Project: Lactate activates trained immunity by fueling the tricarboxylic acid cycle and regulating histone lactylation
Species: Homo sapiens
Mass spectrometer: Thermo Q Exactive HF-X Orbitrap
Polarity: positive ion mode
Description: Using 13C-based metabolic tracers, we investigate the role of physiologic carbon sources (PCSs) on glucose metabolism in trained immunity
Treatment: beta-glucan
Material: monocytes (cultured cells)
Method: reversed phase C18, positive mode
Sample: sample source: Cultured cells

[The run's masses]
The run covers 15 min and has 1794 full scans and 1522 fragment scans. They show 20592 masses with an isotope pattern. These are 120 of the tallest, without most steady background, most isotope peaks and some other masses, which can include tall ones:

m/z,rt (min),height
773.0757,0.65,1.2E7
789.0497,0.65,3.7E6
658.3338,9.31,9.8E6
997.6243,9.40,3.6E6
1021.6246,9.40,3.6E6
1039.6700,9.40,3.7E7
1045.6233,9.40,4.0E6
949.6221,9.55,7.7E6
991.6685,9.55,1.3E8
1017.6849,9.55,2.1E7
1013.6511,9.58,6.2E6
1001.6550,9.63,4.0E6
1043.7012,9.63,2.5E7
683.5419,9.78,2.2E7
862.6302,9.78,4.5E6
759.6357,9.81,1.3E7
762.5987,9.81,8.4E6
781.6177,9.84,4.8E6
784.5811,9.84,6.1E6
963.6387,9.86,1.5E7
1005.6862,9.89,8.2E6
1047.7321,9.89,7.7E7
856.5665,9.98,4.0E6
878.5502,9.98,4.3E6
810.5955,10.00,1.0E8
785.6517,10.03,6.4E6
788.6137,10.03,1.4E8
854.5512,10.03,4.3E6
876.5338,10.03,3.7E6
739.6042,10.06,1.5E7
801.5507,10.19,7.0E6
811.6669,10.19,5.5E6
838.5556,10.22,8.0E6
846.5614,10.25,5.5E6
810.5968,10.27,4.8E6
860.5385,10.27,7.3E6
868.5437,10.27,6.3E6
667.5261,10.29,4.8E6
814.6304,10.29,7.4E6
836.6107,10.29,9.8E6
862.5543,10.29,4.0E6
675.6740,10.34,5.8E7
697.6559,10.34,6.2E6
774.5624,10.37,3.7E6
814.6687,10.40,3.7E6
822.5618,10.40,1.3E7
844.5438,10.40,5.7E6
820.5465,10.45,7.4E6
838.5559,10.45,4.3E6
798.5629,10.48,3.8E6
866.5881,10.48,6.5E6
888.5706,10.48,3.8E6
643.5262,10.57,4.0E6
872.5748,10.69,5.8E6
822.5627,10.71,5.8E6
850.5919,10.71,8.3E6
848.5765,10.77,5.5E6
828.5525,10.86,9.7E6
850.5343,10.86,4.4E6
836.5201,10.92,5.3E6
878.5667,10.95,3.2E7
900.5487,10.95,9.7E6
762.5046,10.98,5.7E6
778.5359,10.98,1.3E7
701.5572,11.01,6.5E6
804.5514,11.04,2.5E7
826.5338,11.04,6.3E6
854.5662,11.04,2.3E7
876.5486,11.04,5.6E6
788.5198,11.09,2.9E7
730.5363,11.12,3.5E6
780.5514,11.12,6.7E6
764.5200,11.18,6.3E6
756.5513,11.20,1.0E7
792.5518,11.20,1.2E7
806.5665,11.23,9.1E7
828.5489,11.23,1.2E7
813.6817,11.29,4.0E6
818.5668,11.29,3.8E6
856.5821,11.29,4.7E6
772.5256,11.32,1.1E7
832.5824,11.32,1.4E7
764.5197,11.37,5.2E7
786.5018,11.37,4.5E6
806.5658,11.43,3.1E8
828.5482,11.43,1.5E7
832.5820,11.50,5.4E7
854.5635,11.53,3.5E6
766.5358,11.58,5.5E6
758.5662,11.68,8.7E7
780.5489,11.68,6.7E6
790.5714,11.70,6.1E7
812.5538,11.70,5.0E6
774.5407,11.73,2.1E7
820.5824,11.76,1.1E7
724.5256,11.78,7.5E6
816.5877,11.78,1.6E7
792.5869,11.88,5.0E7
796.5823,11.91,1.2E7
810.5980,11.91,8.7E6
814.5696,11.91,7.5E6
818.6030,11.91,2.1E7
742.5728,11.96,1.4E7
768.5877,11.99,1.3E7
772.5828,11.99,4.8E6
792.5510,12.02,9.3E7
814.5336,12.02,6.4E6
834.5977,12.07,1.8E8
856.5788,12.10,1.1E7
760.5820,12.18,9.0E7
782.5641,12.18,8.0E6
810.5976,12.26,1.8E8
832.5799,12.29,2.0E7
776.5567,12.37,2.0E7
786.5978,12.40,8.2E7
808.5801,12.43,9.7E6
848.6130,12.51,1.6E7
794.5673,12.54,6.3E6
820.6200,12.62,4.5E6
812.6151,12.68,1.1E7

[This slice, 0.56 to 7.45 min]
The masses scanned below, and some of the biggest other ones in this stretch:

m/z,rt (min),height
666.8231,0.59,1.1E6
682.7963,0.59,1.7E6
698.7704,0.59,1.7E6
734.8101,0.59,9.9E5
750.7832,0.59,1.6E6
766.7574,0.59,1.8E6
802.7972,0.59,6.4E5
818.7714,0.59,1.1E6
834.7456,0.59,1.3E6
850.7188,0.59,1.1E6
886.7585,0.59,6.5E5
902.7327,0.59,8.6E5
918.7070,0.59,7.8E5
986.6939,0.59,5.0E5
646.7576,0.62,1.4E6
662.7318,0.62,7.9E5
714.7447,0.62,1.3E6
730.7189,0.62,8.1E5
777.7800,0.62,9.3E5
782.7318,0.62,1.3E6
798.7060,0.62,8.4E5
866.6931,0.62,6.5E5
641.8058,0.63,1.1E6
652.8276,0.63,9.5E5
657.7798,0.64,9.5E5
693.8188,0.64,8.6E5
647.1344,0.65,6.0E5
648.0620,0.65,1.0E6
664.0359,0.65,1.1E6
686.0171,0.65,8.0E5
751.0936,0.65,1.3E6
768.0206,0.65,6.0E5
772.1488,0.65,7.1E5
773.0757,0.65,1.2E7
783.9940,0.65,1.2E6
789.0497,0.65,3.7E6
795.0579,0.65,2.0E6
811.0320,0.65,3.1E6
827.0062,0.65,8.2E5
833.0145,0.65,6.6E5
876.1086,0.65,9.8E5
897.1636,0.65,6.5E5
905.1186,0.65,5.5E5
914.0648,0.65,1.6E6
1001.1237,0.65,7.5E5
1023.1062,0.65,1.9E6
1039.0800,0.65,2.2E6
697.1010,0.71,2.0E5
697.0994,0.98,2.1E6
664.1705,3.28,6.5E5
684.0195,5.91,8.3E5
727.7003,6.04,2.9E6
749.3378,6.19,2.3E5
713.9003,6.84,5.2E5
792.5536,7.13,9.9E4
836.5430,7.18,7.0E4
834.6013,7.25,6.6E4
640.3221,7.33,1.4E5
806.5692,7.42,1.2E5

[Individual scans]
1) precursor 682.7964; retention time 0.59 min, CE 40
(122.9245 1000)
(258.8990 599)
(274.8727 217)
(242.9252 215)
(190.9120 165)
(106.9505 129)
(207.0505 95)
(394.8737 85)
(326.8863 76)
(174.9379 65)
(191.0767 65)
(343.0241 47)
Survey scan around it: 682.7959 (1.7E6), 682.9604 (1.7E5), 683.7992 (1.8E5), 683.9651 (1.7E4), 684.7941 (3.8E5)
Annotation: Likely inorganic or metal-containing ion.

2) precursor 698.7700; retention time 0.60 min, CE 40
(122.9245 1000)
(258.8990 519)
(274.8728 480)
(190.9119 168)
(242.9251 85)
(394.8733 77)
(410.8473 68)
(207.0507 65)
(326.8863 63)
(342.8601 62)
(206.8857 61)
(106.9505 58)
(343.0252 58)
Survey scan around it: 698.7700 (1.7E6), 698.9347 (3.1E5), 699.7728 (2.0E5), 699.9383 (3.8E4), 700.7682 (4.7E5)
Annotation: Likely inorganic or metal-containing ion.

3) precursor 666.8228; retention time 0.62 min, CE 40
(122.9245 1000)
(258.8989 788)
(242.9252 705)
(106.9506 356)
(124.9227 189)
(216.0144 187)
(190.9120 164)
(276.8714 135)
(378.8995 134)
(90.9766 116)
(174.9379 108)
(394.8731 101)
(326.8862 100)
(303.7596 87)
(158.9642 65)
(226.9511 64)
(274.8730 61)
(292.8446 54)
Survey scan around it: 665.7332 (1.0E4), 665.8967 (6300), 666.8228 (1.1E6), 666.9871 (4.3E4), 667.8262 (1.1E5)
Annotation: Likely inorganic or metal-containing ion.

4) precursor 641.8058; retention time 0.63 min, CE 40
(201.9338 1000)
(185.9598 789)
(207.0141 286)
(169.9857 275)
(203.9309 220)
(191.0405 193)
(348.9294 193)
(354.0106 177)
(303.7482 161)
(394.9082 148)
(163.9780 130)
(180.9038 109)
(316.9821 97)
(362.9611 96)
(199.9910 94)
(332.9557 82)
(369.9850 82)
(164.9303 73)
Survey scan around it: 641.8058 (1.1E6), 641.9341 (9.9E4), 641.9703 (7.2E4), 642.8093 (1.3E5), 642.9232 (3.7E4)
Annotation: Likely inorganic or metal-containing ion.

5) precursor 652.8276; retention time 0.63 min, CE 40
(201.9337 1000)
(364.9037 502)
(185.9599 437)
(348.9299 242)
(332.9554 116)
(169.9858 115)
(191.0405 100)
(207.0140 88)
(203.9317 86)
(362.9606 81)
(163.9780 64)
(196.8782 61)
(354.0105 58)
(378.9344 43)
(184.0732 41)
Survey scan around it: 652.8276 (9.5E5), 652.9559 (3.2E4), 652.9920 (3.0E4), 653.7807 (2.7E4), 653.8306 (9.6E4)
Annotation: Likely inorganic or metal-containing ion.

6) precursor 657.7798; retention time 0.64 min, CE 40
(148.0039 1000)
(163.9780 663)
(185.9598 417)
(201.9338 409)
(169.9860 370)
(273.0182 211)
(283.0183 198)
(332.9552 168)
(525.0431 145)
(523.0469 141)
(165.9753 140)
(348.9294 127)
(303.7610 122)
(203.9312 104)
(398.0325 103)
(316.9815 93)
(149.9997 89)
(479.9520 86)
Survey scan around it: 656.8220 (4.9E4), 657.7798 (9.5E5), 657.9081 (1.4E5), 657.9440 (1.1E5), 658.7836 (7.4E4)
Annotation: Likely inorganic or metal-containing ion.

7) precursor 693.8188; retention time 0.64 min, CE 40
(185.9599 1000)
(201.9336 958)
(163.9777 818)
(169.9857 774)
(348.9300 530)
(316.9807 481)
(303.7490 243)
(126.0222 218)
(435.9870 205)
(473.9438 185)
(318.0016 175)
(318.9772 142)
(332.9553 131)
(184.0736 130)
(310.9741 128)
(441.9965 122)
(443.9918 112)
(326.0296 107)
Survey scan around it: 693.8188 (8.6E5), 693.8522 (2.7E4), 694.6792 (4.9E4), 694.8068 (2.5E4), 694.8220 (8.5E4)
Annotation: Likely inorganic or metal-containing ion.

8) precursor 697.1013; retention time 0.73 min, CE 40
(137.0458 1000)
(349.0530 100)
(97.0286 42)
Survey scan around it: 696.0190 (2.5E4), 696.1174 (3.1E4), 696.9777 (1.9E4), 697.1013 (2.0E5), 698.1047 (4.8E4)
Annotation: Ion formula C20H27N8O16P2+; adduct and structure open. Likely class: Purine nucleotides.
Annotated peaks: 97.0286 C5H5O2+ | 137.0458 C5H5N4O+

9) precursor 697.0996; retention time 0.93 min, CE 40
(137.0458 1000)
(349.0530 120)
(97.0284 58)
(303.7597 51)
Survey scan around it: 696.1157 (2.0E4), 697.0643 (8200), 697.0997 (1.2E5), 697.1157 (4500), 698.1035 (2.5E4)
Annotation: Ion formula C20H27N8O16P2+; adduct and structure open. Likely class: Purine nucleotides.
Annotated peaks: 97.0284 C5H5O2+ | 137.0458 C5H5N4O+

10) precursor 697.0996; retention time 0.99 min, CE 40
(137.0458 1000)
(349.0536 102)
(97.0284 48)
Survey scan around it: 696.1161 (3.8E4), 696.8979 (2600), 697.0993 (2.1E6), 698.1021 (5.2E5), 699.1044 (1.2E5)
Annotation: Ion formula C20H27N8O16P2+; adduct and structure open. Likely class: Purine nucleotides.
Annotated peaks: 97.0284 C5H5O2+ | 137.0458 C5H5N4O+

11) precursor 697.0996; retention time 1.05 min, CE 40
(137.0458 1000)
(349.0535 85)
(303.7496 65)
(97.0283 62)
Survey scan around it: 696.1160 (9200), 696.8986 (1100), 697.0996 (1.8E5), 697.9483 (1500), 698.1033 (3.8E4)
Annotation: Ion formula C20H27N8O16P2+; adduct and structure open. Likely class: Purine nucleotides.
Annotated peaks: 97.0283 C5H5O2+ | 137.0458 C5H5N4O+

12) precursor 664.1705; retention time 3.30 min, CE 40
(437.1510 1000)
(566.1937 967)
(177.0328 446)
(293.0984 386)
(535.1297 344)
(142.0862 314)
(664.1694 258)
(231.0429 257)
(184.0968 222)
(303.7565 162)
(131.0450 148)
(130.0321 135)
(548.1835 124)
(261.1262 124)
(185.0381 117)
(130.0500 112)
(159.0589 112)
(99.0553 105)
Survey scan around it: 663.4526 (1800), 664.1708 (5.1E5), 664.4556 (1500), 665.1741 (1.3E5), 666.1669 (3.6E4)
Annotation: Losses from the precursor: H3PO4 to 566.1937, C5H7NO3 to 535.1297. By mass alone: 130.0500 C5H8NO3+, 99.0553 C4H7N2O+. Formula: undetermined. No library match.

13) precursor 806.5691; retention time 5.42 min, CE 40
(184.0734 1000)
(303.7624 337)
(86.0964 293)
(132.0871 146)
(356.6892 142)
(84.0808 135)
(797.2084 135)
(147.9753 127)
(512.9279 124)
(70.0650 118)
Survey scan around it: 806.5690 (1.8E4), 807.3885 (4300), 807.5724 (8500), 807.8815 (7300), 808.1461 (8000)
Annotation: [M+H]+ of PC 38:6, C46H80NO8P (rule-based lipid annotation).
Annotated peaks: 70.0650 C4H8N+ | 84.0808 C5H10N+ | 86.0964 C5H12N+

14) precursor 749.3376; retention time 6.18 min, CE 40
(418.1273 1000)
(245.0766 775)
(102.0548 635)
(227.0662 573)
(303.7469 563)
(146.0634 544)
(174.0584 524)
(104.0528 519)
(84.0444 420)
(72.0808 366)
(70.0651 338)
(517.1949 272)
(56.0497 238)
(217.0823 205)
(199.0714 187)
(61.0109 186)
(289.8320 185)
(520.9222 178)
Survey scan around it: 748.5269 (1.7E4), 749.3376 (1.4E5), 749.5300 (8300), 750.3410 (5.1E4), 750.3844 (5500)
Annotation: By mass alone: 102.0548 C4H8NO2+, 84.0444 C4H6NO+, 72.0808 C4H10N+, 70.0651 C4H8N+, 56.0497 C3H6N+. Possible markers: 84.0444 (glutamate or glutamine fragment), 70.0651 (proline immonium). Formula candidates: C40H53N4O6S2+, score 0.26. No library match.

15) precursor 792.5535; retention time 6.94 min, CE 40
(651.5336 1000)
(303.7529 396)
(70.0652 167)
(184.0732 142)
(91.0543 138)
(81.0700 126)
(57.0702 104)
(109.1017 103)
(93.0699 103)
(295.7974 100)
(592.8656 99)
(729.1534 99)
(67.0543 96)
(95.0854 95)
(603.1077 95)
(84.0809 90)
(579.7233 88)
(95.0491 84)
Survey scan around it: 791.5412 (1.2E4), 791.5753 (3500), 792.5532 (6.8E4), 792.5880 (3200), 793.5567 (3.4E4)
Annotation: Ion formula C45H79NO8P+; adduct and structure open. Likely class: Glycerophospholipids.
Annotated peaks: 57.0702 C4H9+ | 67.0543 C5H7+ | 70.0652 C4H8N+ | 81.0700 C6H9+ | 84.0809 C5H10N+ | 91.0543 C7H7+ | 93.0699 C7H9+ | 95.0491 C6H7O+ | 95.0854 C7H11+ | 109.1017 C8H13+ | 651.5336 C43H71O4+

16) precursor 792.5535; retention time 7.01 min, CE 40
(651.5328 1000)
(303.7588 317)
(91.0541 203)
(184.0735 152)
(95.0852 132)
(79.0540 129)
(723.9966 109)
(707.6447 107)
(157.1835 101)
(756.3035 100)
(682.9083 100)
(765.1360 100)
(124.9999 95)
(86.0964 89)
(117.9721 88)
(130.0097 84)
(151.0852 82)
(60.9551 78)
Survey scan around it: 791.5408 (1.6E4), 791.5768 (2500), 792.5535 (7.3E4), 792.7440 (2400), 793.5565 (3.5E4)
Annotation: Ion formula C45H79NO8P+; adduct and structure open.

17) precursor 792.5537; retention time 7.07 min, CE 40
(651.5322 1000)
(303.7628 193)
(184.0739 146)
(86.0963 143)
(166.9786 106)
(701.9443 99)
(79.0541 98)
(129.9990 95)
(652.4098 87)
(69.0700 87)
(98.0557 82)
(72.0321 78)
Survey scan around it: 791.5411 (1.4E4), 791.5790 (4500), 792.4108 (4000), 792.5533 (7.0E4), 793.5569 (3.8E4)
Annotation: Ion formula C45H79NO8P+; adduct and structure open.

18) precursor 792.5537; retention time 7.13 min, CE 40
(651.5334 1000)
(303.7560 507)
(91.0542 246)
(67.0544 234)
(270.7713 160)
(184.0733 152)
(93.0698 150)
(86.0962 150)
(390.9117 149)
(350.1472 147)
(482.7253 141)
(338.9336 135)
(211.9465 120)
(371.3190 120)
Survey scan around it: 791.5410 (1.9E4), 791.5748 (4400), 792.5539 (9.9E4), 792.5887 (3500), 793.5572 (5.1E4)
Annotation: Best ion formula, uncertain: C45H79NO8P+.
Annotated peaks: 67.0544 C5H7+ | 86.0962 C5H12N+ | 91.0542 C7H7+ | 93.0698 C7H9+ | 371.3190 C25H41NO+• | 651.5334 C43H71O4+

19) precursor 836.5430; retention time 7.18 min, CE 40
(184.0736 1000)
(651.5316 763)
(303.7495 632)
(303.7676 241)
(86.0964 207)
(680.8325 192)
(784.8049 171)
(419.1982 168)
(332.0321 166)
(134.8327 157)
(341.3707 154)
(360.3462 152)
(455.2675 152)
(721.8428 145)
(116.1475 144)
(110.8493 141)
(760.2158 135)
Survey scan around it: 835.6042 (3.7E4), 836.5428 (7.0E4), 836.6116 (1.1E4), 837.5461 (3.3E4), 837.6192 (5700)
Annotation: Lipid: PS 40:6 (C46H78NO10P, [M+H]+).
Annotated peaks: 332.0321 C15H11NO6P+ | 360.3462 C21H46NO3+ | 455.2675 C27H37NO5+•

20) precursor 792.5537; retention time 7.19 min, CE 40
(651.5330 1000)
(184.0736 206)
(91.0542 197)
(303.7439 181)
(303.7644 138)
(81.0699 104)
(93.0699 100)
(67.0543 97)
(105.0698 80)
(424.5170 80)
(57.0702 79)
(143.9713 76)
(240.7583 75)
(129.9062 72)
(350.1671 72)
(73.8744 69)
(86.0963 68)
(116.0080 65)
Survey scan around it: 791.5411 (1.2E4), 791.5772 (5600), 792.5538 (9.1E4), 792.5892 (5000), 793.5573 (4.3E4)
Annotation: Ion formula C45H79NO8P+; adduct and structure open.

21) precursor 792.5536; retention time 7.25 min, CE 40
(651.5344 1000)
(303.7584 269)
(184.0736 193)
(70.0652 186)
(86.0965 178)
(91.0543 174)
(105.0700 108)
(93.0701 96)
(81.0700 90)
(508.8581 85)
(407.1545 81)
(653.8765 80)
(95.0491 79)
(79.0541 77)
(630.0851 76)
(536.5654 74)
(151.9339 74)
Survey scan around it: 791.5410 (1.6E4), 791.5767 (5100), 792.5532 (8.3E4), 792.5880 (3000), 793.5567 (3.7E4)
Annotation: Ion formula C45H79NO8P+; adduct and structure open. Likely class: Glycerophospholipids.
Annotated peaks: 70.0652 C4H8N+ | 79.0541 C6H7+ | 81.0700 C6H9+ | 86.0965 C5H12N+ | 91.0543 C7H7+ | 93.0701 C7H9+ | 95.0491 C6H7O+ | 105.0700 C8H9+ | 651.5344 C43H71O4+

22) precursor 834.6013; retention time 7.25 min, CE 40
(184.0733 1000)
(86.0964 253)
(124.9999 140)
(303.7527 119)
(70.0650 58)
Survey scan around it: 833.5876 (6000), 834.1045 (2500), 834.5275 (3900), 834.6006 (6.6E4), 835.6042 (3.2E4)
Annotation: Lipid: PC 40:6 (C48H84NO8P, [M+H]+).
Annotated peaks: 70.0650 C4H8N+ | 86.0964 C5H12N+

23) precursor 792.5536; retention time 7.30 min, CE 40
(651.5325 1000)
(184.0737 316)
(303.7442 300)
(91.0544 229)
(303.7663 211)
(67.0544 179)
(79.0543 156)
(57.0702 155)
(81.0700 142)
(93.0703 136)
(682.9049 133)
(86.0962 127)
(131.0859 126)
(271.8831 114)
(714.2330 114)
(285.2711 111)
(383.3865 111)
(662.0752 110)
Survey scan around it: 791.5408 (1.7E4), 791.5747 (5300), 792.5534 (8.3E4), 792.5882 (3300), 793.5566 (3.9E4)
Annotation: Best ion formula, uncertain: C45H79NO8P+.

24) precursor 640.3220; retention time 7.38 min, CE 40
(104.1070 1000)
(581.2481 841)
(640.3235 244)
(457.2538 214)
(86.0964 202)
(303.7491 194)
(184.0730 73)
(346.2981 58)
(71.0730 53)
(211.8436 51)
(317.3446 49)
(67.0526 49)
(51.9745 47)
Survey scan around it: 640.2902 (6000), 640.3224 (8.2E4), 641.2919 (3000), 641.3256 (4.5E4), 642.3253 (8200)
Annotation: Likely the lipid PC 22:4;O2 (C30H52NO10P, [M+Na]+).
Annotated peaks: 86.0964 C5H12N+ | 104.1070 C5H14NO+ | 581.2481 C27H43NaO10P+ loss of C3H9N | 640.3235 precursor

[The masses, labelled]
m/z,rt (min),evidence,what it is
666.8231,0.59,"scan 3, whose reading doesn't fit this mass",unassigned
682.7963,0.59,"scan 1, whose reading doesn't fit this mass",unassigned
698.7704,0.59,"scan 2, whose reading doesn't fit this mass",unassigned
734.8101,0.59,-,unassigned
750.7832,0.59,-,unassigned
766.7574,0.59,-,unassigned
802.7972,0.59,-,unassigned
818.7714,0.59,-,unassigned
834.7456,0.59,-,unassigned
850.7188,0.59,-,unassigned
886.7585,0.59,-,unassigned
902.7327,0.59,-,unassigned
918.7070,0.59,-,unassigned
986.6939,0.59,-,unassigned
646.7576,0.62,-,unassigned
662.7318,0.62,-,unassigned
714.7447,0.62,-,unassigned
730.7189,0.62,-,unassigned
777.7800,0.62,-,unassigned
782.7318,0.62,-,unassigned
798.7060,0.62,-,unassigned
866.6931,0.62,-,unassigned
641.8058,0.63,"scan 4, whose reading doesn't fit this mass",unassigned
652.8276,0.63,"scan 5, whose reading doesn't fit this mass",unassigned
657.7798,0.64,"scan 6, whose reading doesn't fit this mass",unassigned
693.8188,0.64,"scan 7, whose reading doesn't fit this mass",unassigned
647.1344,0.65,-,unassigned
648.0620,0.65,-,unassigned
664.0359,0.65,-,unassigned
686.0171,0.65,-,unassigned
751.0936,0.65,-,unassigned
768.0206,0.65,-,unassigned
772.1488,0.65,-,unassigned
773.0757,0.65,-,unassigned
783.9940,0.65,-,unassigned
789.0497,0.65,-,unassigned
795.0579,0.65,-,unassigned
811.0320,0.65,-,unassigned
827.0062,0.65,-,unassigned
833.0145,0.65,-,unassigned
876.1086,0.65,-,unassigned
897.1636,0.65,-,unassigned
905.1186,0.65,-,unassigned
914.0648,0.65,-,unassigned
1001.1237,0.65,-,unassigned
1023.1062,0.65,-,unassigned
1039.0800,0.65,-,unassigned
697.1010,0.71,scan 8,C20H27N8O16P2+
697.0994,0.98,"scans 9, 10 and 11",C20H27N8O16P2+
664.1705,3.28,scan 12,unassigned
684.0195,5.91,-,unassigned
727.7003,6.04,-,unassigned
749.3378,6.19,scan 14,unassigned
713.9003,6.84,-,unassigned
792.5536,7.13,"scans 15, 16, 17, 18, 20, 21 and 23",C45H79NO8P+
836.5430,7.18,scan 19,"PS 40:6, C46H78NO10P [M+H]+"
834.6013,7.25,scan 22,"PC 40:6, C48H84NO8P [M+H]+"
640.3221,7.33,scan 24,"likely PC 22:4;O2, C30H52NO10P [M+Na]+"
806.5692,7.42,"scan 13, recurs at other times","PC 38:6, C46H80NO8P [M+H]+ (perhaps background, or a peak's tail)"